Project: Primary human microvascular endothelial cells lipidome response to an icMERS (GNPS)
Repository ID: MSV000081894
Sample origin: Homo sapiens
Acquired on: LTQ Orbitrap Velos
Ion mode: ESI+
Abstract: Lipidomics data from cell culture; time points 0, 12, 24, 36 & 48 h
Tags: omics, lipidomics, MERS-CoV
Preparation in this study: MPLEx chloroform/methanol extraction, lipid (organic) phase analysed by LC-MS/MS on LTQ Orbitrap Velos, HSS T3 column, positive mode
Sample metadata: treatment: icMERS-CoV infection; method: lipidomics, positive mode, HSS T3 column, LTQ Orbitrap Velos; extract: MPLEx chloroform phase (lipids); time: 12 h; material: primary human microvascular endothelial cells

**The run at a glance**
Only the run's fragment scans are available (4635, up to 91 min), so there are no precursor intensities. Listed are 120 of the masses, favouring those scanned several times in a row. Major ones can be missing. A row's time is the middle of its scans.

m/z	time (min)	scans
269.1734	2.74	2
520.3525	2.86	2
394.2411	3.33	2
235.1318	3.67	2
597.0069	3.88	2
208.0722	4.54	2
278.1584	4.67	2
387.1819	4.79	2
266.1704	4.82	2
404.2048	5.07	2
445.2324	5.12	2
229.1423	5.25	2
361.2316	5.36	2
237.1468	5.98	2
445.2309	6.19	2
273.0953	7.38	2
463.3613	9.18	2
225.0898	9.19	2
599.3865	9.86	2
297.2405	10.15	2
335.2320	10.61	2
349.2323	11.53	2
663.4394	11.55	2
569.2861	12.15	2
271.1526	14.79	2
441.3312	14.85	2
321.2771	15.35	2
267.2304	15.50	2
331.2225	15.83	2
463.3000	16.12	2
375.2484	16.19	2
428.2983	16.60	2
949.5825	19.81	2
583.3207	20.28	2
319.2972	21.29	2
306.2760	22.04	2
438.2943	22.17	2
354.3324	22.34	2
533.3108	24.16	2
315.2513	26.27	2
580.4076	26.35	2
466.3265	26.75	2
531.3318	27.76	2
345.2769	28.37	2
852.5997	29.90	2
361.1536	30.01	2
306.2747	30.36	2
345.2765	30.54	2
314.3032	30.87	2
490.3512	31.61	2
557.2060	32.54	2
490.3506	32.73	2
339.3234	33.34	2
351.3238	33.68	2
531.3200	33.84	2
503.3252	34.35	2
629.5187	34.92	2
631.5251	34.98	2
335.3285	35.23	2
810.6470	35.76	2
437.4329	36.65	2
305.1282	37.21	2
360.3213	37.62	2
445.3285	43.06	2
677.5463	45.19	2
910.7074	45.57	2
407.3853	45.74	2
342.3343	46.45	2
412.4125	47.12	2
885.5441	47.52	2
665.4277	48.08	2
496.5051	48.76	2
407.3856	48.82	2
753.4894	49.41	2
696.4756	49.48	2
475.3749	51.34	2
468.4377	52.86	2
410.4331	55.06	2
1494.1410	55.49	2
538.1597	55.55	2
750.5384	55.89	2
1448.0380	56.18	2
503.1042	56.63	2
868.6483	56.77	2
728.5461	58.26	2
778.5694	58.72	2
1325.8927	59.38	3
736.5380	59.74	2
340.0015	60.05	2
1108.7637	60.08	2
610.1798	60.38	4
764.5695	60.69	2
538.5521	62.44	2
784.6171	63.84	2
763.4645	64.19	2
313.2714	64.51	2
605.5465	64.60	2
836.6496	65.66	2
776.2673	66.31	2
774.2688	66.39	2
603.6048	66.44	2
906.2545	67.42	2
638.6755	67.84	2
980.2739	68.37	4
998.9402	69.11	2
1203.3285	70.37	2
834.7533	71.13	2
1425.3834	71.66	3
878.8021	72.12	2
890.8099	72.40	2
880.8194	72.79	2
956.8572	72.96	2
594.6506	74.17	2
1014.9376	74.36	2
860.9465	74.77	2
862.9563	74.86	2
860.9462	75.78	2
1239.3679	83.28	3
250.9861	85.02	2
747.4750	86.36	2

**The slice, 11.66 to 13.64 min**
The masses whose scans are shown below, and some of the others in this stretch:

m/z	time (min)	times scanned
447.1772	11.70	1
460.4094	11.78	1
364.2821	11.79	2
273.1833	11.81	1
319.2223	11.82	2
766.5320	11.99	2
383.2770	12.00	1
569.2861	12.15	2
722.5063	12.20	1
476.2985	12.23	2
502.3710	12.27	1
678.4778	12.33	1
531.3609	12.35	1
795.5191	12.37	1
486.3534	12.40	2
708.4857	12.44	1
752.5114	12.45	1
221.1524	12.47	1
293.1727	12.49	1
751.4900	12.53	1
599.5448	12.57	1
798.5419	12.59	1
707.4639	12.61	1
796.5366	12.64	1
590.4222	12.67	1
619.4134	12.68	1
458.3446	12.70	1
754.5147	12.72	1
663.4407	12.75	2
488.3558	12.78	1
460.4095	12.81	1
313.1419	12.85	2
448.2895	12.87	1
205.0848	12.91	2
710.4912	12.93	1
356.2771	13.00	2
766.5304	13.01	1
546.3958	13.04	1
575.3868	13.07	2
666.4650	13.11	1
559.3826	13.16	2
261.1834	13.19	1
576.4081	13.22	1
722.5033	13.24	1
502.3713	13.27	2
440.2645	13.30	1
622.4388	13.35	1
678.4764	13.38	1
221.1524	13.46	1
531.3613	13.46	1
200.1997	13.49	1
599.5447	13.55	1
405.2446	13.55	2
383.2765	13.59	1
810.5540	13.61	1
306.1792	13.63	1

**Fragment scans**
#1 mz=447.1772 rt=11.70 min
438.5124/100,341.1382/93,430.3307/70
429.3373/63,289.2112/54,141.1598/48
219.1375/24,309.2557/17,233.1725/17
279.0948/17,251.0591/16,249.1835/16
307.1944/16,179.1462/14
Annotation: No confident formula. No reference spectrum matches.

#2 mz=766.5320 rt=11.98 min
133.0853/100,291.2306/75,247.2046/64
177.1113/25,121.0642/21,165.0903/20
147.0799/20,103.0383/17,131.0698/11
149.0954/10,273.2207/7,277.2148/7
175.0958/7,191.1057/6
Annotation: Low-mass fragments fit 149.0954 C10H13O+, 133.0853 C6H13O3+, 131.0698 C6H11O3+, 121.0642 C8H9O+, 103.0383 C4H7O3+. Commonly read as 133.0853 (polyethylene glycol unit), though other structures fit. No confident formula. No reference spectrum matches.

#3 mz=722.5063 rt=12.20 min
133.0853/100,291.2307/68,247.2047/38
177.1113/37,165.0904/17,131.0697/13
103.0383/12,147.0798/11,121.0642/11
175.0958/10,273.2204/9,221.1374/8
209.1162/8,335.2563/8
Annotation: Low-mass fragments fit 133.0853 C6H13O3+, 131.0697 C6H11O3+, 121.0642 C8H9O+, 103.0383 C4H7O3+. Commonly read as 133.0853 (polyethylene glycol unit), though other structures fit. Formula candidates: C41H73NO7P+ 0.62; C43H68N3O6+ 0.16. The first would be C41H72NO7P as [M+H]+. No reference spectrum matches.

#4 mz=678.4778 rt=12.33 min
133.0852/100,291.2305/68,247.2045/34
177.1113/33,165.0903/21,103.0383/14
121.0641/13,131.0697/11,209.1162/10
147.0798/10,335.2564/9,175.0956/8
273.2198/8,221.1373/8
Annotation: Assigned ions: 291.2305 C19H31O2+, 247.2045 C17H27O+, 177.1113 C8H17O4+, 133.0852 C6H13O3+. The ion is C35H68NO11+.

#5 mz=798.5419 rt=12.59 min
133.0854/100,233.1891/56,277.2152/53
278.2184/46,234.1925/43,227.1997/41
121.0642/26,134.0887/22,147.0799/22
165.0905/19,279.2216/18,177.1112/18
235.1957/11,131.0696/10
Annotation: Tentative composition C40H78NO14+. The selected precursor is its M+2 isotope peak.

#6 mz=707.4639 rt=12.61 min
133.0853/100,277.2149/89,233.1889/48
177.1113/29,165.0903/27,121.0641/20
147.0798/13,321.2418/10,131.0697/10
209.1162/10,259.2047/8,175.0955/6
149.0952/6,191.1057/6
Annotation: Low-mass fragments fit 149.0952 C10H13O+, 133.0853 C6H13O3+, 131.0697 C6H11O3+, 121.0641 C8H9O+. Commonly read as 133.0853 (polyethylene glycol unit), though other structures fit. Formula candidates: C47H63O5+ 0.27; C35H67N2O12+ 0.14. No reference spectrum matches.

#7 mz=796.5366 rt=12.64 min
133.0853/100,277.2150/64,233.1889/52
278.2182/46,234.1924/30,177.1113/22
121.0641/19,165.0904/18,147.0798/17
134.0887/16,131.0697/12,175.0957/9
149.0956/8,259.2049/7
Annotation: Fragment formulas: 277.2150 C18H29O2+, 233.1889 C16H25O+, 177.1113 C8H17O4+, 133.0853 C6H13O3+. C40H78NO14+; most likely C40H74O14 as [M+NH4]+. No structure assigned.
Candidates for C40H74O14 [M+NH4]+, with the chance of each:
  Triton X-100.13, CC(C)(C)CC(C)(C)c1ccc(OCCOCCOCCOCCOCCOCCOCCOCCOCCOCCOCCOCCOCCO)cc1 0.46
  CCCCCCCCc1ccc(OCCOCCOCCOCCOCCOCCOCCOCCOCCOCCOCCOCCOCCO)cc1 0.13
  something else 0.41

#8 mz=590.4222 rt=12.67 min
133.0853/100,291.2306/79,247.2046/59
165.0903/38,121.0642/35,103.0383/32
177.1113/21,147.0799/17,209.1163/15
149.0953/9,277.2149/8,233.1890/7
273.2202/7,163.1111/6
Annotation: Assigned product ions: 291.2306 C19H31O2+, 247.2046 C17H27O+. [M+NH4]+ of C31H56O9; a weak lead is CCCCCCCCCc1ccc(OCCOCCOCCOCCOCCOCCOCCOCCO)cc1 or something close to it.
Candidates for C31H56O9 [M+NH4]+, with the chance of each:
  CCCCCCCCCc1ccc(OCCOCCOCCOCCOCCOCCOCCOCCO)cc1 0.13
  CCCCCCC(C)(C)c1ccc(OCCOCCOCCOCCOCCOCCOCCOCCO)cc1 0.11
  something else 0.76

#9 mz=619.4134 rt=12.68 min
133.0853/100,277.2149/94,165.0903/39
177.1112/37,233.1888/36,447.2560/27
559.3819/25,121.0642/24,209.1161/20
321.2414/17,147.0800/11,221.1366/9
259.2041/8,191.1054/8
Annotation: Low-mass fragments fit 133.0853 C6H13O3+, 121.0642 C8H9O+. Commonly read as 133.0853 (polyethylene glycol unit), though other structures fit. Formula candidates: C31H59N2O10+ 0.42. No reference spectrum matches.

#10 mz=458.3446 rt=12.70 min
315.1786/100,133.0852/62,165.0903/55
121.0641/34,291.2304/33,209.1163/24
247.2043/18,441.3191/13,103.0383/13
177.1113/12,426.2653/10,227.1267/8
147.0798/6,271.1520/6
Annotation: Mass differences fit NH3 to 441.3191. Peaks explained: 315.1786 C16H27O6+, 209.1163 C12H17O3+, 165.0903 C10H13O2+, 121.0641 C8H9O+. [M+NH4]+ of C25H44O6; a weak lead is CCCCCCC(C)(C)c1ccc(OCCOCCOCCOCCOCCO)cc1 or something close to it. Likely class: Benzene and substituted derivatives.
Candidates for C25H44O6 [M+NH4]+, with the chance of each:
  CCCCCCC(C)(C)c1ccc(OCCOCCOCCOCCOCCO)cc1 0.39
  CCCCCCCCCc1ccc(OCCOCCOCCOCCOCCO)cc1 0.16
  something else 0.45

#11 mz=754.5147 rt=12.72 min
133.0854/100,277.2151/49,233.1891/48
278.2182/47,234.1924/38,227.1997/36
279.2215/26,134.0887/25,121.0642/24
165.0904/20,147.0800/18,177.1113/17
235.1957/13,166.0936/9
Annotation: Low-mass fragments fit 133.0854 C6H13O3+, 121.0642 C8H9O+. Commonly read as 133.0854 (polyethylene glycol unit), though other structures fit. No confident formula. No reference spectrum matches.

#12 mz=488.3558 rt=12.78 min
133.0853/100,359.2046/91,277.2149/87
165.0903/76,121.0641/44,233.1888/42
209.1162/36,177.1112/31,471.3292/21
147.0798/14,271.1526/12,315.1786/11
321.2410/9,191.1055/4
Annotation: Mass differences fit NH3 to 471.3292. Fragment formulas: 359.2046 C18H31O7+, 165.0903 C10H13O2+. Likely CC(C)(C)CC(C)(C)c1ccc(OCCOCCOCCOCCOCCOCCO)cc1 (C26H46O7, [M+NH4]+). Likely class: Benzene and substituted derivatives.
Candidates for C26H46O7 [M+NH4]+, with the chance of each:
  CC(C)(C)CC(C)(C)c1ccc(OCCOCCOCCOCCOCCOCCO)cc1 0.73
  something else 0.27

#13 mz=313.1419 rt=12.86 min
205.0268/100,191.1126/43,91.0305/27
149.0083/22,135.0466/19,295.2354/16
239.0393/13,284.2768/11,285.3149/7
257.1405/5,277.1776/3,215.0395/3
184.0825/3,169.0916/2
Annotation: The ion is C19H21O4+. This scan alone may not settle the call. Some main peaks are unassigned, so the spectrum may be mixed.

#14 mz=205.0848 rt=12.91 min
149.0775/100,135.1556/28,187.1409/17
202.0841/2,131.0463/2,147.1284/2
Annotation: Tentative composition C12H13O3+. This scan alone may not settle the call. Some main peaks are unassigned, so the spectrum may be mixed.

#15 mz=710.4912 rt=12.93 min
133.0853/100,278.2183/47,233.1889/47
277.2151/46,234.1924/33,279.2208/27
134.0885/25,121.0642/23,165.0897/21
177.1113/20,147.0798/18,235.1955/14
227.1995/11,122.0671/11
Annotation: Low-mass fragments fit 133.0853 C6H13O3+, 121.0642 C8H9O+. Commonly read as 133.0853 (polyethylene glycol unit), though other structures fit. No confident formula. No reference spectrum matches.

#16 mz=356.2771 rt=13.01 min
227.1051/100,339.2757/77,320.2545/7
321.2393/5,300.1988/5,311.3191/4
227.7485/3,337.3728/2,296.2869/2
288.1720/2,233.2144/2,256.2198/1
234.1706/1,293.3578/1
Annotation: Tentative composition C20H38NO4+. This scan alone may not settle the call. Some main peaks are unassigned, so the spectrum may be mixed.

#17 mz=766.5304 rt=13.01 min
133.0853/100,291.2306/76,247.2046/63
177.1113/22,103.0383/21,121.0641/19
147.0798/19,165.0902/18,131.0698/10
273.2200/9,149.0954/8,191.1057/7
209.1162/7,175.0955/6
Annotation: Peaks explained: 291.2306 C19H31O2+, 247.2046 C17H27O+, 133.0853 C6H13O3+. [M+NH4]+ of C39H72O13; a weak lead is CCCCCCCCCc1ccc(OCCOCCOCCOCCOCCOCCOCCOCCOCCOCCOCCOCCO)cc1 or something close to it. Likely class: Phenol ethers.
Candidates for C39H72O13 [M+NH4]+, with the chance of each:
  CCCCCCCCCc1ccc(OCCOCCOCCOCCOCCOCCOCCOCCOCCOCCOCCOCCO)cc1 0.36
  CCC(C)CCC(CC)c1ccc(OCCOCCOCCOCCOCCOCCOCCOCCOCCOCCOCCOCCO)cc1 0.04
  CCCCCCC(C)(C)c1ccc(OCCOCCOCCOCCOCCOCCOCCOCCOCCOCCOCCOCCO)cc1 0.03
  something else 0.57

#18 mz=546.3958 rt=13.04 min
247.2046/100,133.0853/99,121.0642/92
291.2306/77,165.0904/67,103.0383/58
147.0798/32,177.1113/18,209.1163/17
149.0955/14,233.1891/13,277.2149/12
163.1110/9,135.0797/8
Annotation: Assigned ions: 247.2046 C17H27O+, 121.0642 C8H9O+. [M+NH4]+ of C29H52O8; a weak lead is CCCCCCCCCc1ccc(OCCOCCOCCOCCOCCOCCOCCO)cc1 or something close to it.
Candidates for C29H52O8 [M+NH4]+, with the chance of each:
  CCCCCCCCCc1ccc(OCCOCCOCCOCCOCCOCCOCCO)cc1 0.21
  CCCCCCC(C)(C)c1ccc(OCCOCCOCCOCCOCCOCCOCCO)cc1 0.17
  something else 0.62

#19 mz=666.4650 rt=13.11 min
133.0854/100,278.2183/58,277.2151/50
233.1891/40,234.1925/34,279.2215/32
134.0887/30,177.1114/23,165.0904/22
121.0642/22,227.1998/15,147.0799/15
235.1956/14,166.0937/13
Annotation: C34H66NO11+; most likely C34H62O11 as [M+NH4]+. No structure assigned. The selected precursor is its M+2 isotope peak.

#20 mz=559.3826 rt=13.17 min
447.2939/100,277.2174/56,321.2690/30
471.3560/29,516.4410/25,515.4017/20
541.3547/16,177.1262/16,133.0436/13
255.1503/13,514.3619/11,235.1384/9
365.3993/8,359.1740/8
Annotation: The ion is C30H55O9+. This scan alone may not settle the call.

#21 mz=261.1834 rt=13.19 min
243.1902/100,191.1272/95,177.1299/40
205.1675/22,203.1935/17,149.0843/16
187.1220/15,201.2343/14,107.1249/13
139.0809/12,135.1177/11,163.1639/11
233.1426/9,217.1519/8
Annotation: Tentative composition C17H25O2+. This scan alone may not settle the call. Some main peaks are unassigned, so the spectrum may be mixed.

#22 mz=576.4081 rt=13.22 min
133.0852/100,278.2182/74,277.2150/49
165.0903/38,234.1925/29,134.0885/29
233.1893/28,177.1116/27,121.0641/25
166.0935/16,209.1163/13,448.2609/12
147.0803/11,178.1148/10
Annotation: Assigned ions: 277.2150 C18H29O2+, 233.1893 C16H25O+, 177.1116 C8H17O4+, 165.0903 C10H13O2+, 133.0852 C6H13O3+, 121.0641 C8H9O+. [M+NH4]+ of C30H54O9; a weak lead is Anapoe-X-114, CC(C)(C)CC(C)(C)c1ccc(OCCOCCOCCOCCOCCOCCOCCOCCO)cc1 or something close to it.
Candidates for C30H54O9 [M+NH4]+, with the chance of each:
  Anapoe-X-114, CC(C)(C)CC(C)(C)c1ccc(OCCOCCOCCOCCOCCOCCOCCOCCO)cc1 0.47
  CCCCCCCCc1ccc(OCCOCCOCCOCCOCCOCCOCCOCCO)cc1 0.08
  something else 0.45

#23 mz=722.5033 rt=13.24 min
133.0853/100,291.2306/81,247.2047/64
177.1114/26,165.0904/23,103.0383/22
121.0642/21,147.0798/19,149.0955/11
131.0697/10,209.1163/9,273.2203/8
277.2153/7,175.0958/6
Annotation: Assigned product ions: 291.2306 C19H31O2+, 133.0853 C6H13O3+. [M+NH4]+ of C37H68O12; a weak lead is CCCCCCCCCc1ccc(OCCOCCOCCOCCOCCOCCOCCOCCOCCOCCOCCO)cc1 or something close to it. Likely class: Phenol ethers.
Candidates for C37H68O12 [M+NH4]+, with the chance of each:
  CCCCCCCCCc1ccc(OCCOCCOCCOCCOCCOCCOCCOCCOCCOCCOCCO)cc1 0.39
  CCCCCCC(C)(C)c1ccc(OCCOCCOCCOCCOCCOCCOCCOCCOCCOCCOCCO)cc1 0.05
  CCC(C)CCC(CC)c1ccc(OCCOCCOCCOCCOCCOCCOCCOCCOCCOCCOCCO)cc1 0.05
  CCCCCC(C)(CC)c1ccc(OCCOCCOCCOCCOCCOCCOCCOCCOCCOCCOCCO)cc1 0.04
  something else 0.47

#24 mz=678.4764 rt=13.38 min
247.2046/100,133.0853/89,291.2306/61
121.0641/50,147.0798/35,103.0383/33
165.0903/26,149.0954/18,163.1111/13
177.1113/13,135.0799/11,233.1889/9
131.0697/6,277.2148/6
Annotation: Fragment formulas: 247.2046 C17H27O+, 133.0853 C6H13O3+. C35H68NO11+; most likely C35H64O11 as [M+NH4]+. No structure assigned.
Candidates for C35H64O11 [M+NH4]+, with the chance of each:
  CCCCCCCCCc1ccc(OCCOCCOCCOCCOCCOCCOCCOCCOCCOCCO)cc1 0.44
  something else 0.56

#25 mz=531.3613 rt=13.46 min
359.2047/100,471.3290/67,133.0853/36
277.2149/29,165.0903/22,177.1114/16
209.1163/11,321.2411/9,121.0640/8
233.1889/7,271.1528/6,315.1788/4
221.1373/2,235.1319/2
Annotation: Tentative composition C27H51N2O8+.
Candidates for C27H47NO8 [M+NH4]+, with the chance of each:
  CC(C)(C)CC(C)(C)c1ccc(OCCOCCOCCOCCOCCOCCOC(N)=O)cc1 (in silico) 0.20
  something else 0.80

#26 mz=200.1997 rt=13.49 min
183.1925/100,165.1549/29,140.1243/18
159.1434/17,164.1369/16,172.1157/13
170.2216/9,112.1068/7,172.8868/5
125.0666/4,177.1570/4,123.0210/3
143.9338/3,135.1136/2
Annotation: Tentative composition C12H26NO+.

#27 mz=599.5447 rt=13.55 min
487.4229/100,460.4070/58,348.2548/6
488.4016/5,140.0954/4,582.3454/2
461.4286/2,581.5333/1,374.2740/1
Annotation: C35H67N8+; most likely C35H66N8 as [M+H]+. No structure assigned. This scan alone may not settle the call.
Candidates for C35H66N8 [M+H]+, with the chance of each:
  CC(C)(C)CC(C)(C)Nc1nc2nc(n1)N(C1CC(C)(C)NC(C)(C)C1)CCCCCCN2C1CC(C)(C)NC(C)(C)C1 0.20
  Cc1nc(NC2CCCCC2)nc(N(CCCCCCN(C)C2CC(C)(C)NC(C)(C)C2)C2CC(C)(C)NC(C)(C)C2)n1 0.05
  something else 0.75

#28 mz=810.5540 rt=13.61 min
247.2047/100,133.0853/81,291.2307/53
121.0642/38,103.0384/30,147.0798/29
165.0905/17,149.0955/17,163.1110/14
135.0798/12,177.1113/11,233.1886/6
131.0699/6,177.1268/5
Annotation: Peaks explained: 291.2307 C19H31O2+, 247.2047 C17H27O+, 133.0853 C6H13O3+. [M+NH4]+ of C41H76O14; a weak lead is CCCCCCCCCc1ccc(OCCOCCOCCOCCOCCOCCOCCOCCOCCOCCOCCOCCOCCO)cc1 or something close to it. Likely class: Phenol ethers.
Candidates for C41H76O14 [M+NH4]+, with the chance of each:
  CCCCCCCCCc1ccc(OCCOCCOCCOCCOCCOCCOCCOCCOCCOCCOCCOCCOCCO)cc1 0.38
  CCC(C)CCC(CC)c1ccc(OCCOCCOCCOCCOCCOCCOCCOCCOCCOCCOCCOCCOCCO)cc1 0.06
  CCCCCCC(C)(C)c1ccc(OCCOCCOCCOCCOCCOCCOCCOCCOCCOCCOCCOCCOCCO)cc1 0.05
  CCCCCC(C)(CC)c1ccc(OCCOCCOCCOCCOCCOCCOCCOCCOCCOCCOCCOCCOCCO)cc1 0.04
  something else 0.47

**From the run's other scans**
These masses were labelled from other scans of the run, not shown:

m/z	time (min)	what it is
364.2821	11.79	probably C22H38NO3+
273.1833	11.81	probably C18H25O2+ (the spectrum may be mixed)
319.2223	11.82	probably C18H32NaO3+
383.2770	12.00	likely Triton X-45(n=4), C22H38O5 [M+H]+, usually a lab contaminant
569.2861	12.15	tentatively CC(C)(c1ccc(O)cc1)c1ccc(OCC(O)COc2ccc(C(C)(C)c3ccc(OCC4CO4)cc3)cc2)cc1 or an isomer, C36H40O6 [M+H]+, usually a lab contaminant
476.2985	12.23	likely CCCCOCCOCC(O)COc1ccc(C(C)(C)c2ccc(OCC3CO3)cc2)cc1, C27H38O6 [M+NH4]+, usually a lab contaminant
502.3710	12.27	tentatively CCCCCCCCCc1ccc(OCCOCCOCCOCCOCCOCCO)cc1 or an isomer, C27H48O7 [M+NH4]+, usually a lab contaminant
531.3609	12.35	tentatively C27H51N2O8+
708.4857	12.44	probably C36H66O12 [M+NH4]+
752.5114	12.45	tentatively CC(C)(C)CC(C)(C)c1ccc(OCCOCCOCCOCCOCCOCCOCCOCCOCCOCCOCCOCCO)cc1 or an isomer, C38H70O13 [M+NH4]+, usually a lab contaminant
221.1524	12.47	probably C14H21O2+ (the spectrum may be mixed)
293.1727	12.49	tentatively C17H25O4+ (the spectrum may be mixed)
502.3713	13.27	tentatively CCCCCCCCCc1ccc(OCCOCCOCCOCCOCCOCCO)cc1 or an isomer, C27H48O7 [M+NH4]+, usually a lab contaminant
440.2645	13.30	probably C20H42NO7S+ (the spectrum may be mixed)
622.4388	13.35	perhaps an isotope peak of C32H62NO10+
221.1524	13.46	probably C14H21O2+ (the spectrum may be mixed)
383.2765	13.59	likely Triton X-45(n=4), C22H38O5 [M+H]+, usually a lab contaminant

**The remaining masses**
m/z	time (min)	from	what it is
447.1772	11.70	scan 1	unknown
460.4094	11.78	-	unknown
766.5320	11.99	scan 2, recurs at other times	unknown (perhaps background, or a peak's tail)
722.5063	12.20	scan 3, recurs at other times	unknown (perhaps background, or a peak's tail)
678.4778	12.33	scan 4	C35H68NO11+
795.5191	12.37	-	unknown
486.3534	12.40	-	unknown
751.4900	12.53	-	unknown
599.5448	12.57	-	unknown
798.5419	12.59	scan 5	perhaps an isotope peak of C40H78NO14+
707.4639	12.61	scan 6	unknown
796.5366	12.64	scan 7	probably C40H74O14 [M+NH4]+
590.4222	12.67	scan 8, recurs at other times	tentatively CCCCCCCCCc1ccc(OCCOCCOCCOCCOCCOCCOCCOCCO)cc1 or an isomer, C31H56O9 [M+NH4]+, usually a lab contaminant (perhaps background, or a peak's tail)
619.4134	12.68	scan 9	unknown
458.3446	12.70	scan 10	tentatively CCCCCCC(C)(C)c1ccc(OCCOCCOCCOCCOCCO)cc1 or an isomer, C25H44O6 [M+NH4]+, usually a lab contaminant
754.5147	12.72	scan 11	unknown
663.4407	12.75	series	probably a PEG-type polymer or detergent, in a series with steps of C2H4O
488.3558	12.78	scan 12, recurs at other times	likely CC(C)(C)CC(C)(C)c1ccc(OCCOCCOCCOCCOCCOCCO)cc1, C26H46O7 [M+NH4]+, usually a lab contaminant (perhaps background, or a peak's tail)
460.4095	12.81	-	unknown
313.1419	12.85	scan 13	probably C19H21O4+ (the spectrum may be mixed)
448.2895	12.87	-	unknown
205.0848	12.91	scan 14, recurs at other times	tentatively C12H13O3+ (the spectrum may be mixed) (perhaps background, or a peak's tail)
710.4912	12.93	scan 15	unknown
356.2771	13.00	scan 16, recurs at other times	tentatively C20H38NO4+ (the spectrum may be mixed) (perhaps background, or a peak's tail)
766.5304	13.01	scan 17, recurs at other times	tentatively CCCCCCCCCc1ccc(OCCOCCOCCOCCOCCOCCOCCOCCOCCOCCOCCOCCO)cc1 or an isomer, C39H72O13 [M+NH4]+, usually a lab contaminant (perhaps background, or a peak's tail)
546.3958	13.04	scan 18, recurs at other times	tentatively CCCCCCCCCc1ccc(OCCOCCOCCOCCOCCOCCOCCO)cc1 or an isomer, C29H52O8 [M+NH4]+, usually a lab contaminant (perhaps background, or a peak's tail)
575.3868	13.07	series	probably a PEG-type polymer or detergent, in a series with steps of C2H4O
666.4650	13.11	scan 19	perhaps an isotope peak of C34H66NO11+
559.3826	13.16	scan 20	probably C30H55O9+
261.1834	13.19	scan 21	tentatively C17H25O2+ (the spectrum may be mixed)
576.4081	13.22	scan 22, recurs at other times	tentatively Anapoe-X-114 or an isomer, C30H54O9 [M+NH4]+, usually a lab contaminant (perhaps background, or a peak's tail)
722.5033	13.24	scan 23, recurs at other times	tentatively CCCCCCCCCc1ccc(OCCOCCOCCOCCOCCOCCOCCOCCOCCOCCOCCO)cc1 or an isomer, C37H68O12 [M+NH4]+, usually a lab contaminant (perhaps background, or a peak's tail)
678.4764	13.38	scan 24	probably C35H64O11 [M+NH4]+
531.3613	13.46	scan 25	tentatively C27H51N2O8+
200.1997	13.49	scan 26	tentatively C12H26NO+
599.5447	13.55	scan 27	probably C35H66N8 [M+H]+
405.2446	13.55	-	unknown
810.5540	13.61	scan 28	tentatively CCCCCCCCCc1ccc(OCCOCCOCCOCCOCCOCCOCCOCCOCCOCCOCCOCCOCCO)cc1 or an isomer, C41H76O14 [M+NH4]+, usually a lab contaminant
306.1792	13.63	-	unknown